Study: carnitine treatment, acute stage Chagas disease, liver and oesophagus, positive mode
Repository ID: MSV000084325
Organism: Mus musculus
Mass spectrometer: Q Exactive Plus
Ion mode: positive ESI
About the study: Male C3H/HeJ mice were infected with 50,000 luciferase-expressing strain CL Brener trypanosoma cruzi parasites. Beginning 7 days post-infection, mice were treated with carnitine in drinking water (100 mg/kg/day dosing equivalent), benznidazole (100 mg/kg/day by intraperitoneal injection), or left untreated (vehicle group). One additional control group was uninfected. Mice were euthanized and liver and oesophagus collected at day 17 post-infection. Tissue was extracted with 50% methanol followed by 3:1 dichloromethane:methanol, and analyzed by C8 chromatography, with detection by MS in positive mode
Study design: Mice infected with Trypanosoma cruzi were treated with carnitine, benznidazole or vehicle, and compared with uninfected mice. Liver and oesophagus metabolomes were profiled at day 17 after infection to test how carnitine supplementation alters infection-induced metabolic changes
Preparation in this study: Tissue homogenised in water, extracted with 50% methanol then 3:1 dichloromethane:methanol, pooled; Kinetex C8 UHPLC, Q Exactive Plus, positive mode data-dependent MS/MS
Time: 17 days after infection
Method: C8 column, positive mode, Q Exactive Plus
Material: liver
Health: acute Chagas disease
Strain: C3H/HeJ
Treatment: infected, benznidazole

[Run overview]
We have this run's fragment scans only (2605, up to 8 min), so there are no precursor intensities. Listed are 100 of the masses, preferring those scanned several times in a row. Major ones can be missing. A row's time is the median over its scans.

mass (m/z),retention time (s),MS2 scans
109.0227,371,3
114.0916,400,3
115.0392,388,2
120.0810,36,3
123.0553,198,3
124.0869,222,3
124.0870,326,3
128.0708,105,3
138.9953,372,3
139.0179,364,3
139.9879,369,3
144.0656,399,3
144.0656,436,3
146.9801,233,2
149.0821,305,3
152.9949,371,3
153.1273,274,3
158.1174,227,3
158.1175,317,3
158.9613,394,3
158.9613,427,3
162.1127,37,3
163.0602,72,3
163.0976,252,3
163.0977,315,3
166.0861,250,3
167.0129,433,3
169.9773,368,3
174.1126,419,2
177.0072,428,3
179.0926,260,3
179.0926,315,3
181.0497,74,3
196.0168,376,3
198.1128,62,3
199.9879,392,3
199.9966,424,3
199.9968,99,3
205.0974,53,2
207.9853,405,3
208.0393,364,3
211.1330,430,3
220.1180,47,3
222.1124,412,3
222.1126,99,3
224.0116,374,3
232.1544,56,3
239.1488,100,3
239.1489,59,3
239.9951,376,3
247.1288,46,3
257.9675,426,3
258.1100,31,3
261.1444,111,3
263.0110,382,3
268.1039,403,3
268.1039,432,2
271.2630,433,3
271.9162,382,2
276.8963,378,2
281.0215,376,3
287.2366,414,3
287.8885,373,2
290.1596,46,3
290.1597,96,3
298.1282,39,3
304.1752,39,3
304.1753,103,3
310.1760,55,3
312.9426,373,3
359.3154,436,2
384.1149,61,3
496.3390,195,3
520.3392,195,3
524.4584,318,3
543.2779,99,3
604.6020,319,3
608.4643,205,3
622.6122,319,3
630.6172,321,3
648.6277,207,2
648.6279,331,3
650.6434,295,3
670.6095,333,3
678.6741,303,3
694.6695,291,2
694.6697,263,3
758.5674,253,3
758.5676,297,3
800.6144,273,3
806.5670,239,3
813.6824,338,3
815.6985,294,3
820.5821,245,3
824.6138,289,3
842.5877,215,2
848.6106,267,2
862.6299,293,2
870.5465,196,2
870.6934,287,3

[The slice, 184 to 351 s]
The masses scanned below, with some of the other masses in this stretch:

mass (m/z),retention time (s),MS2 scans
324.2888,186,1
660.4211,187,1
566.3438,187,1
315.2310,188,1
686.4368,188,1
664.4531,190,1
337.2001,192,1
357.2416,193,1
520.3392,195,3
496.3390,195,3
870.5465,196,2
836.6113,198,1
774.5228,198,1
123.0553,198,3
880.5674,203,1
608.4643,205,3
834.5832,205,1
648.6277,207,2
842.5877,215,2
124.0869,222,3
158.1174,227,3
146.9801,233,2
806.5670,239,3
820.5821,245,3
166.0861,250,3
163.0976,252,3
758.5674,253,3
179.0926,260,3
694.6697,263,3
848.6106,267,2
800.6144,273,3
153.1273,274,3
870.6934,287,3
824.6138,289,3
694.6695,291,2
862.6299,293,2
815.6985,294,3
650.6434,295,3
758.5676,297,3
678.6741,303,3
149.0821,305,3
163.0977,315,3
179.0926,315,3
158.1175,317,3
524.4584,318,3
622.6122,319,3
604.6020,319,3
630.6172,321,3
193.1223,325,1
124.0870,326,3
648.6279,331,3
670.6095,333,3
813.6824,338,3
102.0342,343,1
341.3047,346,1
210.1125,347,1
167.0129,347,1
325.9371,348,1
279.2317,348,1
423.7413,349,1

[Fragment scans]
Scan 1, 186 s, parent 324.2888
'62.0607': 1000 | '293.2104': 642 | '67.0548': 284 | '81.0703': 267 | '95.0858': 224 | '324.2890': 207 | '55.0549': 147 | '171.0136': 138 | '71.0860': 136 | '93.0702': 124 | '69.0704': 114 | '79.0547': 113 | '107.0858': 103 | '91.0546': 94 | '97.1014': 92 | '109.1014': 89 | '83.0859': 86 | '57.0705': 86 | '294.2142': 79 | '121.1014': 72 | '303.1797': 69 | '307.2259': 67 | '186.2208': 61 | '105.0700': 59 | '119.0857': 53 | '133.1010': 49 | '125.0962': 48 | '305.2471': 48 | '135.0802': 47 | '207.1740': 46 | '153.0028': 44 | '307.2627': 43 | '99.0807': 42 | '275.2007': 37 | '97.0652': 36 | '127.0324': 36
N-acylethanolamine; NAE 18:2; C20H37NO2; [M+H]+.
Annotated peaks: 55.0549: C4H7+; 57.0705: C4H9+; 62.0607: C2H8NO+; 67.0548: C5H7+; 69.0704: C5H9+; 71.0860: C5H11+; 79.0547: C6H7+; 81.0703: C6H9+; 83.0859: C6H11+; 91.0546: C7H7+; 93.0702: C7H9+; 95.0858: C7H11+; 97.1014: C7H13+; 99.0807: C6H11O+; 105.0700: C8H9+; 107.0858: C8H11+; 109.1014: C8H13+; 119.0857: C9H11+; 121.1014: C9H13+; 125.0962: C8H13O+; 133.1010: C10H13+; 135.0802: C9H11O+; 207.1740: C14H23O+; 307.2627: C20H35O2+ loss of NH3; 324.2890: C20H38NO2+ (precursor)

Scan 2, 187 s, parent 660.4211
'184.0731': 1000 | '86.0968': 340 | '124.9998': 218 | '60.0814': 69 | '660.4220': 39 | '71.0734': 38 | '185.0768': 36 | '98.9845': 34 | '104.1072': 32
Tentatively the lipid PC 26:2;O2 (C34H64NO10P, [M+H-H2O]+).
Annotated peaks: 60.0814: C3H10N+; 86.0968: C5H12N+; 124.9998: C2H6O4P+; 184.0731: C5H15NO4P+; 660.4220: C34H63NO9P+ (precursor)

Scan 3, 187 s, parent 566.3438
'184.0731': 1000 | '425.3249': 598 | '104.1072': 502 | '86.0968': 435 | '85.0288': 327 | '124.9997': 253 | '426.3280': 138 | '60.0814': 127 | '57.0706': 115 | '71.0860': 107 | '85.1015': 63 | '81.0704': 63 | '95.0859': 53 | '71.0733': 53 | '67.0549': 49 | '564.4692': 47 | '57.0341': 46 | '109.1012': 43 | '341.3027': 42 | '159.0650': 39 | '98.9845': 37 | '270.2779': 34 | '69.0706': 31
The ion is C27H53NO9P+.
Annotated peaks: 57.0341: C3H5O+; 57.0706: C4H9+; 60.0814: C3H10N+; 67.0549: C5H7+; 71.0860: C5H11+; 81.0704: C6H9+; 85.0288: C4H5O2+; 85.1015: C6H13+; 86.0968: C5H12N+; 95.0859: C7H11+; 104.1072: C5H14NO+; 109.1012: C8H13+; 124.9997: C2H6O4P+; 184.0731: C5H15NO4P+; 425.3249: C25H45O5+

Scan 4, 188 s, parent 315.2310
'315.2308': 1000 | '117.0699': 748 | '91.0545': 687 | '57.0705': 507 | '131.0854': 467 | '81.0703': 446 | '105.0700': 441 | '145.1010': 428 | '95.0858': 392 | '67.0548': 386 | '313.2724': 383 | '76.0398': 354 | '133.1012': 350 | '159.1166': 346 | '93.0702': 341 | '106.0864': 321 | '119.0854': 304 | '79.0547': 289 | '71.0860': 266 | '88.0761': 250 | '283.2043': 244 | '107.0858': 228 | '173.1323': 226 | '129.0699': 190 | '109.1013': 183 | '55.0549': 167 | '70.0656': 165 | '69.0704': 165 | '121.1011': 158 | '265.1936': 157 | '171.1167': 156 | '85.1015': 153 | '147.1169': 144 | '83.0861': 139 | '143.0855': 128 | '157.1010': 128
Small ions: 173.1323 C13H17+, 171.1167 C13H15+, 159.1166 C12H15+, 157.1010 C12H13+, 147.1169 C11H15+, 145.1010 C11H13+, 143.0855 C11H11+, 133.1012 C10H13+, 131.0854 C10H11+, 129.0699 C10H9+, 121.1011 C9H13+, 119.0854 C9H11+, 117.0699 C9H9+, 109.1013 C8H13+, 107.0858 C8H11+, 106.0864 C4H12NO2+, 105.0700 C8H9+, 95.0858 C7H11+, 93.0702 C7H9+, 91.0545 C7H7+, 88.0761 C4H10NO+, 85.1015 C6H13+, 83.0861 C6H11+, 81.0703 C6H9+, 79.0547 C6H7+, 76.0398 C2H6NO2+, 71.0860 C5H11+, 70.0656 C4H8N+, 69.0704 C5H9+, 67.0548 C5H7+, 57.0705 C4H9+, 55.0549 C4H7+. Commonly read as 91.0545 (benzyl or tropylium), 70.0656 (proline immonium), though other structures fit. Formula: undetermined. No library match.

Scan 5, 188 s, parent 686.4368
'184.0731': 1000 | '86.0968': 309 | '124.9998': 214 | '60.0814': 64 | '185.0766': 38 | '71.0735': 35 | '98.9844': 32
The ion is C34H66NNaO9P+. This ion alone may not settle the call.
Annotated peaks: 60.0814: C3H10N+; 86.0968: C5H12N+

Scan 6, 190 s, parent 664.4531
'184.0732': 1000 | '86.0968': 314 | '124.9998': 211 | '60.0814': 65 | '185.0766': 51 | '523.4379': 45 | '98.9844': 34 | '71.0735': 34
Probably PC 26:1;O, C34H66NO9P, as [M+H]+.
Annotated peaks: 60.0814: C3H10N+; 86.0968: C5H12N+; 124.9998: C2H6O4P+; 184.0732: C5H15NO4P+; 523.4379: C32H59O5+

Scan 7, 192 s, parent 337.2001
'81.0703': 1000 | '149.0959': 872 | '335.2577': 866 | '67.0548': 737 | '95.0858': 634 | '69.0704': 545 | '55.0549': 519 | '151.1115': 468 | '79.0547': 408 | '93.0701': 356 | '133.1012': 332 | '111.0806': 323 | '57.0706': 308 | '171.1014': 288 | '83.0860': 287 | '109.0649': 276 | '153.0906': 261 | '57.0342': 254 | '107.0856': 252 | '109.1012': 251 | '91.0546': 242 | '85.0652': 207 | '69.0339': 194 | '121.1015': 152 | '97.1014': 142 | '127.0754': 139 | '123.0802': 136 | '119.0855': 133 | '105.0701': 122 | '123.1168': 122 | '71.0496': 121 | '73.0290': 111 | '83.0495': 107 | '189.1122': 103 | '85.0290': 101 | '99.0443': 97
C19H29O5+; most likely C19H28O5 as [M+H]+. No structure assigned.
Annotated peaks: 55.0549: C4H7+; 57.0342: C3H5O+; 57.0706: C4H9+; 67.0548: C5H7+; 69.0339: C4H5O+; 69.0704: C5H9+; 71.0496: C4H7O+; 73.0290: C3H5O2+; 79.0547: C6H7+; 81.0703: C6H9+; 83.0495: C5H7O+; 83.0860: C6H11+; 85.0290: C4H5O2+; 85.0652: C5H9O+; 91.0546: C7H7+; 93.0701: C7H9+; 95.0858: C7H11+; 97.1014: C7H13+; 99.0443: C5H7O2+; 105.0701: C8H9+; 107.0856: C8H11+; 109.0649: C7H9O+; 109.1012: C8H13+; 111.0806: C7H11O+; 119.0855: C9H11+; 121.1015: C9H13+; 123.0802: C8H11O+; 123.1168: C9H15+; 127.0754: C7H11O2+; 133.1012: C10H13+; 149.0959: C10H13O+; 151.1115: C10H15O+; 153.0906: C9H13O2+; 171.1014: C9H15O3+; 189.1122: C9H17O4+

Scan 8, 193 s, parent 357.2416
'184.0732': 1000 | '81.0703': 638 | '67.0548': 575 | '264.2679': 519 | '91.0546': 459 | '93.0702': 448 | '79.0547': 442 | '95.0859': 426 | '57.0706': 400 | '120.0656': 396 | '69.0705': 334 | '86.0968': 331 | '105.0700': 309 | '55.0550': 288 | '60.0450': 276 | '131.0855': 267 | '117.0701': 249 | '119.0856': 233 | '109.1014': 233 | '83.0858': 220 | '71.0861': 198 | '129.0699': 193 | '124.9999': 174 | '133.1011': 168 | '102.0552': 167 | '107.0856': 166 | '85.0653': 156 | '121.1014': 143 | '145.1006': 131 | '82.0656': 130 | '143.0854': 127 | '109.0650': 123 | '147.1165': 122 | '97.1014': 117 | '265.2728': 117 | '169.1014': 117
Small ions: 169.1014 C13H13+, 147.1165 C11H15+, 145.1006 C11H13+, 143.0854 C11H11+, 133.1011 C10H13+, 131.0855 C10H11+, 129.0699 C10H9+, 121.1014 C9H13+, 120.0656 C4H10NO3+, 119.0856 C9H11+, 117.0701 C9H9+, 109.1014 C8H13+, 107.0856 C8H11+, 105.0700 C8H9+, 102.0552 C4H8NO2+, 97.1014 C7H13+, 95.0859 C7H11+, 93.0702 C7H9+, 91.0546 C7H7+, 86.0968 C5H12N+, 85.0653 C5H9O+, 83.0858 C6H11+, 82.0656 C5H8N+, 81.0703 C6H9+, 79.0547 C6H7+, 71.0861 C5H11+, 69.0705 C5H9+, 67.0548 C5H7+, 60.0450 C2H6NO+, 57.0706 C4H9+, 55.0550 C4H7+. Commonly read as 91.0546 (benzyl or tropylium), though other structures fit. Formula: undetermined. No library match.

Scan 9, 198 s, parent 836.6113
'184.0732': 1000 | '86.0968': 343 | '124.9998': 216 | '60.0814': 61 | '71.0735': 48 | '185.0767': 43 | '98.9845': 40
Tentatively the lipid PC 40:6 (C48H84NO8P, [M+H]+). What was isolated is the M+2 isotope of that ion.

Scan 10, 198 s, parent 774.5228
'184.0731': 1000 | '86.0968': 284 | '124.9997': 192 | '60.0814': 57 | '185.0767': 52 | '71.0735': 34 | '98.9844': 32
Small ions: 86.0968 C5H12N+, 60.0814 C3H10N+. Formula: undetermined. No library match.

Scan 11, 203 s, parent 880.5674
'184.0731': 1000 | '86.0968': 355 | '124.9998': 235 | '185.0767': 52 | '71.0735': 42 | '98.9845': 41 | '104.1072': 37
Tentative composition C46H84NNaO11P+. This ion alone may not settle the call.
Annotated peaks: 86.0968: C5H12N+

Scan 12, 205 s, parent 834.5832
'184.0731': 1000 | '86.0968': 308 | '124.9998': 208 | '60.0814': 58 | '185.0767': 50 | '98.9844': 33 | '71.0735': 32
Tentatively the lipid PC 36:2;O3 (C44H84NO11P, [M+H]+).
Annotated peaks: 60.0814: C3H10N+; 86.0968: C5H12N+; 124.9998: C2H6O4P+; 184.0731: C5H15NO4P+

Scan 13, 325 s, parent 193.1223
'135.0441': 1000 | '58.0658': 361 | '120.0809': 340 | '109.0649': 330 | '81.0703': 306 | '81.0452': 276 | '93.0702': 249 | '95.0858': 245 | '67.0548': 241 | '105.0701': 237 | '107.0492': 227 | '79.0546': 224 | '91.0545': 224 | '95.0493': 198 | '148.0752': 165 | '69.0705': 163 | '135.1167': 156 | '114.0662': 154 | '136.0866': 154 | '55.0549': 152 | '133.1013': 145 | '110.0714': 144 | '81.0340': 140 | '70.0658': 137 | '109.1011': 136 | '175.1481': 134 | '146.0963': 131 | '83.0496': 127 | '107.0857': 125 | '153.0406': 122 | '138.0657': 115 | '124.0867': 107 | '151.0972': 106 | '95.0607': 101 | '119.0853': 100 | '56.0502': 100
Losses from the precursor: C2H4O2 to 133.1013. Small ions: 146.0963 C10H12N+, 138.0657 C6H8N3O+, 136.0866 C7H10N3+, 135.1167 C10H15+, 133.1013 C10H13+, 124.0867 C6H10N3+, 120.0809 C8H10N+, 119.0853 C9H11+, 114.0662 C4H8N3O+, 109.1011 C8H13+, 107.0857 C8H11+, 105.0701 C8H9+, 95.0858 C7H11+, 93.0702 C7H9+, 91.0545 C7H7+, 83.0496 C5H7O+, 81.0703 C6H9+, 81.0340 C5H5O+, 79.0546 C6H7+, 70.0658 C4H8N+, 69.0705 C5H9+, 67.0548 C5H7+, 58.0658 C3H8N+, 56.0502 C3H6N+, 55.0549 C4H7+. Commonly read as 120.0809 (phenylalanine immonium), 91.0545 (benzyl or tropylium), though other structures fit. Formula: undetermined. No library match.

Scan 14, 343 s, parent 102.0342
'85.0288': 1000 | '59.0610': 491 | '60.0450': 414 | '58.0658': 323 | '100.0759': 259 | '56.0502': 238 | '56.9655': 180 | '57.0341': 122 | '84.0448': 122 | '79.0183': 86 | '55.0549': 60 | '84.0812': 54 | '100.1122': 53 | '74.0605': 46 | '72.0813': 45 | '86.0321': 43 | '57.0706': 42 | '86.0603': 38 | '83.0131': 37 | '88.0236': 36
Formula: undetermined. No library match.

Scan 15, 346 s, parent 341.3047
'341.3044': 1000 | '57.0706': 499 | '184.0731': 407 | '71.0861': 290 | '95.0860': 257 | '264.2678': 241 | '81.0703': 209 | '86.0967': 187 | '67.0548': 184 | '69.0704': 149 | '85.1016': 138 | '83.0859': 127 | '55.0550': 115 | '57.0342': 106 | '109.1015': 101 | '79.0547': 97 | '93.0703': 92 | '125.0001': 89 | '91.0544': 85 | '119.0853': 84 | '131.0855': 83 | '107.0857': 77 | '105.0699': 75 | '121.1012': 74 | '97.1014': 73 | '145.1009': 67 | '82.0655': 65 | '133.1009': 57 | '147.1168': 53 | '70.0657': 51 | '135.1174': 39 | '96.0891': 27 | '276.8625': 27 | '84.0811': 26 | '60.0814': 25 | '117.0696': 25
Small ions: 135.1174 C10H15+, 133.1009 C10H13+, 131.0855 C10H11+, 121.1012 C9H13+, 119.0853 C9H11+, 109.1015 C8H13+, 107.0857 C8H11+, 105.0699 C8H9+, 97.1014 C7H13+, 95.0860 C7H11+, 93.0703 C7H9+, 91.0544 C7H7+, 86.0967 C5H12N+, 85.1016 C6H13+, 84.0811 C5H10N+, 83.0859 C6H11+, 82.0655 C5H8N+, 81.0703 C6H9+, 79.0547 C6H7+, 71.0861 C5H11+, 70.0657 C4H8N+, 69.0704 C5H9+, 67.0548 C5H7+, 60.0814 C3H10N+, 57.0706 C4H9+, 57.0342 C3H5O+, 55.0550 C4H7+. Commonly read as 91.0544 (benzyl or tropylium), though other structures fit. Formula: undetermined. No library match.

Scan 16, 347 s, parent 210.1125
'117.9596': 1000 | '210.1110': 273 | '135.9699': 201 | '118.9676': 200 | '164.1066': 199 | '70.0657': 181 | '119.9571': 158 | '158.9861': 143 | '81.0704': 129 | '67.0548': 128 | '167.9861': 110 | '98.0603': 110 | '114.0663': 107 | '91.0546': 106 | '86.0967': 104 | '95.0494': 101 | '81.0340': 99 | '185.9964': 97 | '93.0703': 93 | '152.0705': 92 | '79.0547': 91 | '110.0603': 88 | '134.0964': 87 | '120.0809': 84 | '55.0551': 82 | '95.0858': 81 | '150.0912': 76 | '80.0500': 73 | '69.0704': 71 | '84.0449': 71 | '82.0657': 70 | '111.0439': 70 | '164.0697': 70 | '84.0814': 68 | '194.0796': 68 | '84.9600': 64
Tentative composition C11H16NO3+. Some main peaks are unassigned, so the spectrum may be mixed.

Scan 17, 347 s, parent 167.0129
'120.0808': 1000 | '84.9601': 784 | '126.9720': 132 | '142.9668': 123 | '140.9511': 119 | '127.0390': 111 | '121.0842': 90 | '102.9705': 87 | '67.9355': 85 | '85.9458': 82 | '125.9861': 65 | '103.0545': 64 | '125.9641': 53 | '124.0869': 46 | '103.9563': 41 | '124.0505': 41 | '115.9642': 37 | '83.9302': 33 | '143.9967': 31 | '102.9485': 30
Reads as inorganic or metal-containing ion. This scan alone may not settle the call.

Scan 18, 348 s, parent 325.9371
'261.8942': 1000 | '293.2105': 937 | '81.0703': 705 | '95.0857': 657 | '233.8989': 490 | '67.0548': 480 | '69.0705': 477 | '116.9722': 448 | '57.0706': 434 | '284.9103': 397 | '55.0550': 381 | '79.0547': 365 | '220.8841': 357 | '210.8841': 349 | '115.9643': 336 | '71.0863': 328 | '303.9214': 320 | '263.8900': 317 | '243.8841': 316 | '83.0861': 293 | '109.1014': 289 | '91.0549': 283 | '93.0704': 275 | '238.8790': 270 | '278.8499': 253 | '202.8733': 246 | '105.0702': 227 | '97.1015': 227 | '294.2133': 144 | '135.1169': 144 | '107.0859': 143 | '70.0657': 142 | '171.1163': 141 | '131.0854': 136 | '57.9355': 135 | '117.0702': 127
Reads as inorganic or metal-containing ion. This scan alone may not settle the call.

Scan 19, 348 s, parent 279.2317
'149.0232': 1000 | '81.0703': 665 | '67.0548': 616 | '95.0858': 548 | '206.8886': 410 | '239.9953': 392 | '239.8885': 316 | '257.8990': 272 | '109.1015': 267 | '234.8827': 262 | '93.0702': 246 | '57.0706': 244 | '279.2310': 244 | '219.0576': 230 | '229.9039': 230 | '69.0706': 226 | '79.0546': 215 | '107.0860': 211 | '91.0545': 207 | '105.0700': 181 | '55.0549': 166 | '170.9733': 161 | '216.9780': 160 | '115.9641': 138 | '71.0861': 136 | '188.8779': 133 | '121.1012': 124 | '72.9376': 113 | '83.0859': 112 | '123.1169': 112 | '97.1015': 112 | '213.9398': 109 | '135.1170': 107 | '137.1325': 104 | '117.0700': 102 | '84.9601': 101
The ion is C18H31O2+.
Annotated peaks: 55.0549: C4H7+; 57.0706: C4H9+; 67.0548: C5H7+; 69.0706: C5H9+; 71.0861: C5H11+; 79.0546: C6H7+; 81.0703: C6H9+; 83.0859: C6H11+; 91.0545: C7H7+; 93.0702: C7H9+; 95.0858: C7H11+; 97.1015: C7H13+; 105.0700: C8H9+; 107.0860: C8H11+; 109.1015: C8H13+; 117.0700: C9H9+; 121.1012: C9H13+; 123.1169: C9H15+; 135.1170: C10H15+; 137.1325: C10H17+; 279.2310: C18H31O2+ (precursor)

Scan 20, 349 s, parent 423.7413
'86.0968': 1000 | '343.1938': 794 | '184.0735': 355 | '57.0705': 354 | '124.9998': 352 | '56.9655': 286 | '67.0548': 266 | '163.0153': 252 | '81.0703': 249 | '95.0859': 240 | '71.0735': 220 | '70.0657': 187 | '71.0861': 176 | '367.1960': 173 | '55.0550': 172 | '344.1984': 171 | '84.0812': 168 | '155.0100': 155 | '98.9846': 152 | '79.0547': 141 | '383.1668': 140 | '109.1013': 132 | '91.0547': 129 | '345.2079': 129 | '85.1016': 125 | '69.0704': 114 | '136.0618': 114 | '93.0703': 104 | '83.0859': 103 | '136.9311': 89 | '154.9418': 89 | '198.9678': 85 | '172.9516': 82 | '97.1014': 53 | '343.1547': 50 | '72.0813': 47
Small ions: 109.1013 C8H13+, 97.1014 C7H13+, 95.0859 C7H11+, 93.0703 C7H9+, 91.0547 C7H7+, 86.0968 C5H12N+, 85.1016 C6H13+, 84.0812 C5H10N+, 83.0859 C6H11+, 81.0703 C6H9+, 79.0547 C6H7+, 71.0861 C5H11+, 70.0657 C4H8N+, 69.0704 C5H9+, 67.0548 C5H7+, 57.0705 C4H9+, 55.0550 C4H7+. Commonly read as 84.0812 (lysine or pipecolate immonium), 70.0657 (proline immonium), though other structures fit. Formula: undetermined. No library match.

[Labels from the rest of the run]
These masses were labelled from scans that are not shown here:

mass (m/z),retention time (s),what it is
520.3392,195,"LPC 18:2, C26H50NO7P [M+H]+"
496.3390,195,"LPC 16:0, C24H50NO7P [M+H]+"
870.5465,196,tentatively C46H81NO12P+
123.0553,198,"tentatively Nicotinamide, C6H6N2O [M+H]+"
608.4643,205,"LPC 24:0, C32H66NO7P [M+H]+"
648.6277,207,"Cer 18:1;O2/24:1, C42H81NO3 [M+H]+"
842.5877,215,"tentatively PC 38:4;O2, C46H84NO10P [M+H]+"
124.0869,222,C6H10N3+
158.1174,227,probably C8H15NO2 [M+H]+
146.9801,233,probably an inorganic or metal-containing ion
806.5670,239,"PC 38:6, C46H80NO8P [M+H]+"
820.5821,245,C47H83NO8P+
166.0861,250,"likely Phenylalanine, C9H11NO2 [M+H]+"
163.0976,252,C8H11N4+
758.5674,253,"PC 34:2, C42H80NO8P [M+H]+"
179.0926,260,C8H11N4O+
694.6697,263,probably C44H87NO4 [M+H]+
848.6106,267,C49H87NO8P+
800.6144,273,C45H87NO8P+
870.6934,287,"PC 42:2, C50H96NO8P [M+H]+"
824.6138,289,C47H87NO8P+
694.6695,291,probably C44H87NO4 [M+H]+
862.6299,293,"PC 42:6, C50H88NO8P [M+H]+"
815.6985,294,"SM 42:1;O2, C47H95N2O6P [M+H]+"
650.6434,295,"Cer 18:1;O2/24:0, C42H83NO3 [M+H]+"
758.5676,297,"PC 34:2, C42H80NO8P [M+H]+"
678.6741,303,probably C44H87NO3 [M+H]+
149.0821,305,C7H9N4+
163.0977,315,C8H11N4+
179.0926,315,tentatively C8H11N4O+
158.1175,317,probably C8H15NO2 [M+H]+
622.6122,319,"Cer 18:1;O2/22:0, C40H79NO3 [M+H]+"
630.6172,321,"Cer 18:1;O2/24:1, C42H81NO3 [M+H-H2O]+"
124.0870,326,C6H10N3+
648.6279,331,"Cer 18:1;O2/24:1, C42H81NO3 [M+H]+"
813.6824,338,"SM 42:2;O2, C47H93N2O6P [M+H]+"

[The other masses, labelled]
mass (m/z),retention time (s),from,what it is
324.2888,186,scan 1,"NAE 18:2, C20H37NO2 [M+H]+"
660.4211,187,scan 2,"tentatively PC 26:2;O2, C34H64NO10P [M+H-H2O]+"
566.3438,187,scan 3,C27H53NO9P+
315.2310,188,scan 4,no label
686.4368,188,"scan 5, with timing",probably [M+Na]+ of the molecule that gives 664.4531 (likely PC 26:1;O)
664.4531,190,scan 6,"likely PC 26:1;O, C34H66NO9P [M+H]+"
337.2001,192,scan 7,probably C19H28O5 [M+H]+
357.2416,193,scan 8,no label
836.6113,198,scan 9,perhaps an isotope peak of C48H85NO8P+
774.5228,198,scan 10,no label
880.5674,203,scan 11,tentatively C46H84NNaO11P+
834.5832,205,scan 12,"tentatively PC 36:2;O3, C44H84NO11P [M+H]+"
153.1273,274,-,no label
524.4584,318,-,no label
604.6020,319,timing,probably [M+H-H2O]+ of the molecule that gives 622.6122 (Cer 18:1;O2/22:0)
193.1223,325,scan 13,no label
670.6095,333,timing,probably [M+Na]+ of the molecule that gives 648.6279 (Cer 18:1;O2/24:1)
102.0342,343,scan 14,no label
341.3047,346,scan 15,no label
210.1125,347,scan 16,tentatively C11H16NO3+ (the spectrum may be mixed)
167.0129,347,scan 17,probably an inorganic or metal-containing ion
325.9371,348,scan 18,probably an inorganic or metal-containing ion
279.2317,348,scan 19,C18H31O2+
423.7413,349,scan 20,no label

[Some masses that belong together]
- At 190 s, 2 masses probably come from one molecule, likely PC 26:1;O (C34H66NO9P): 664.4531 [M+H]+ and 686.4368 [M+Na]+.
- At 319 s, 2 masses probably come from one molecule, Cer 18:1;O2/22:0 (C40H79NO3): 622.6122 [M+H]+ and 604.6020 [M+H-H2O]+.
- At 331 s, 2 masses probably come from one molecule, Cer 18:1;O2/24:1 (C42H81NO3): 648.6279 [M+H]+ and 670.6095 [M+Na]+.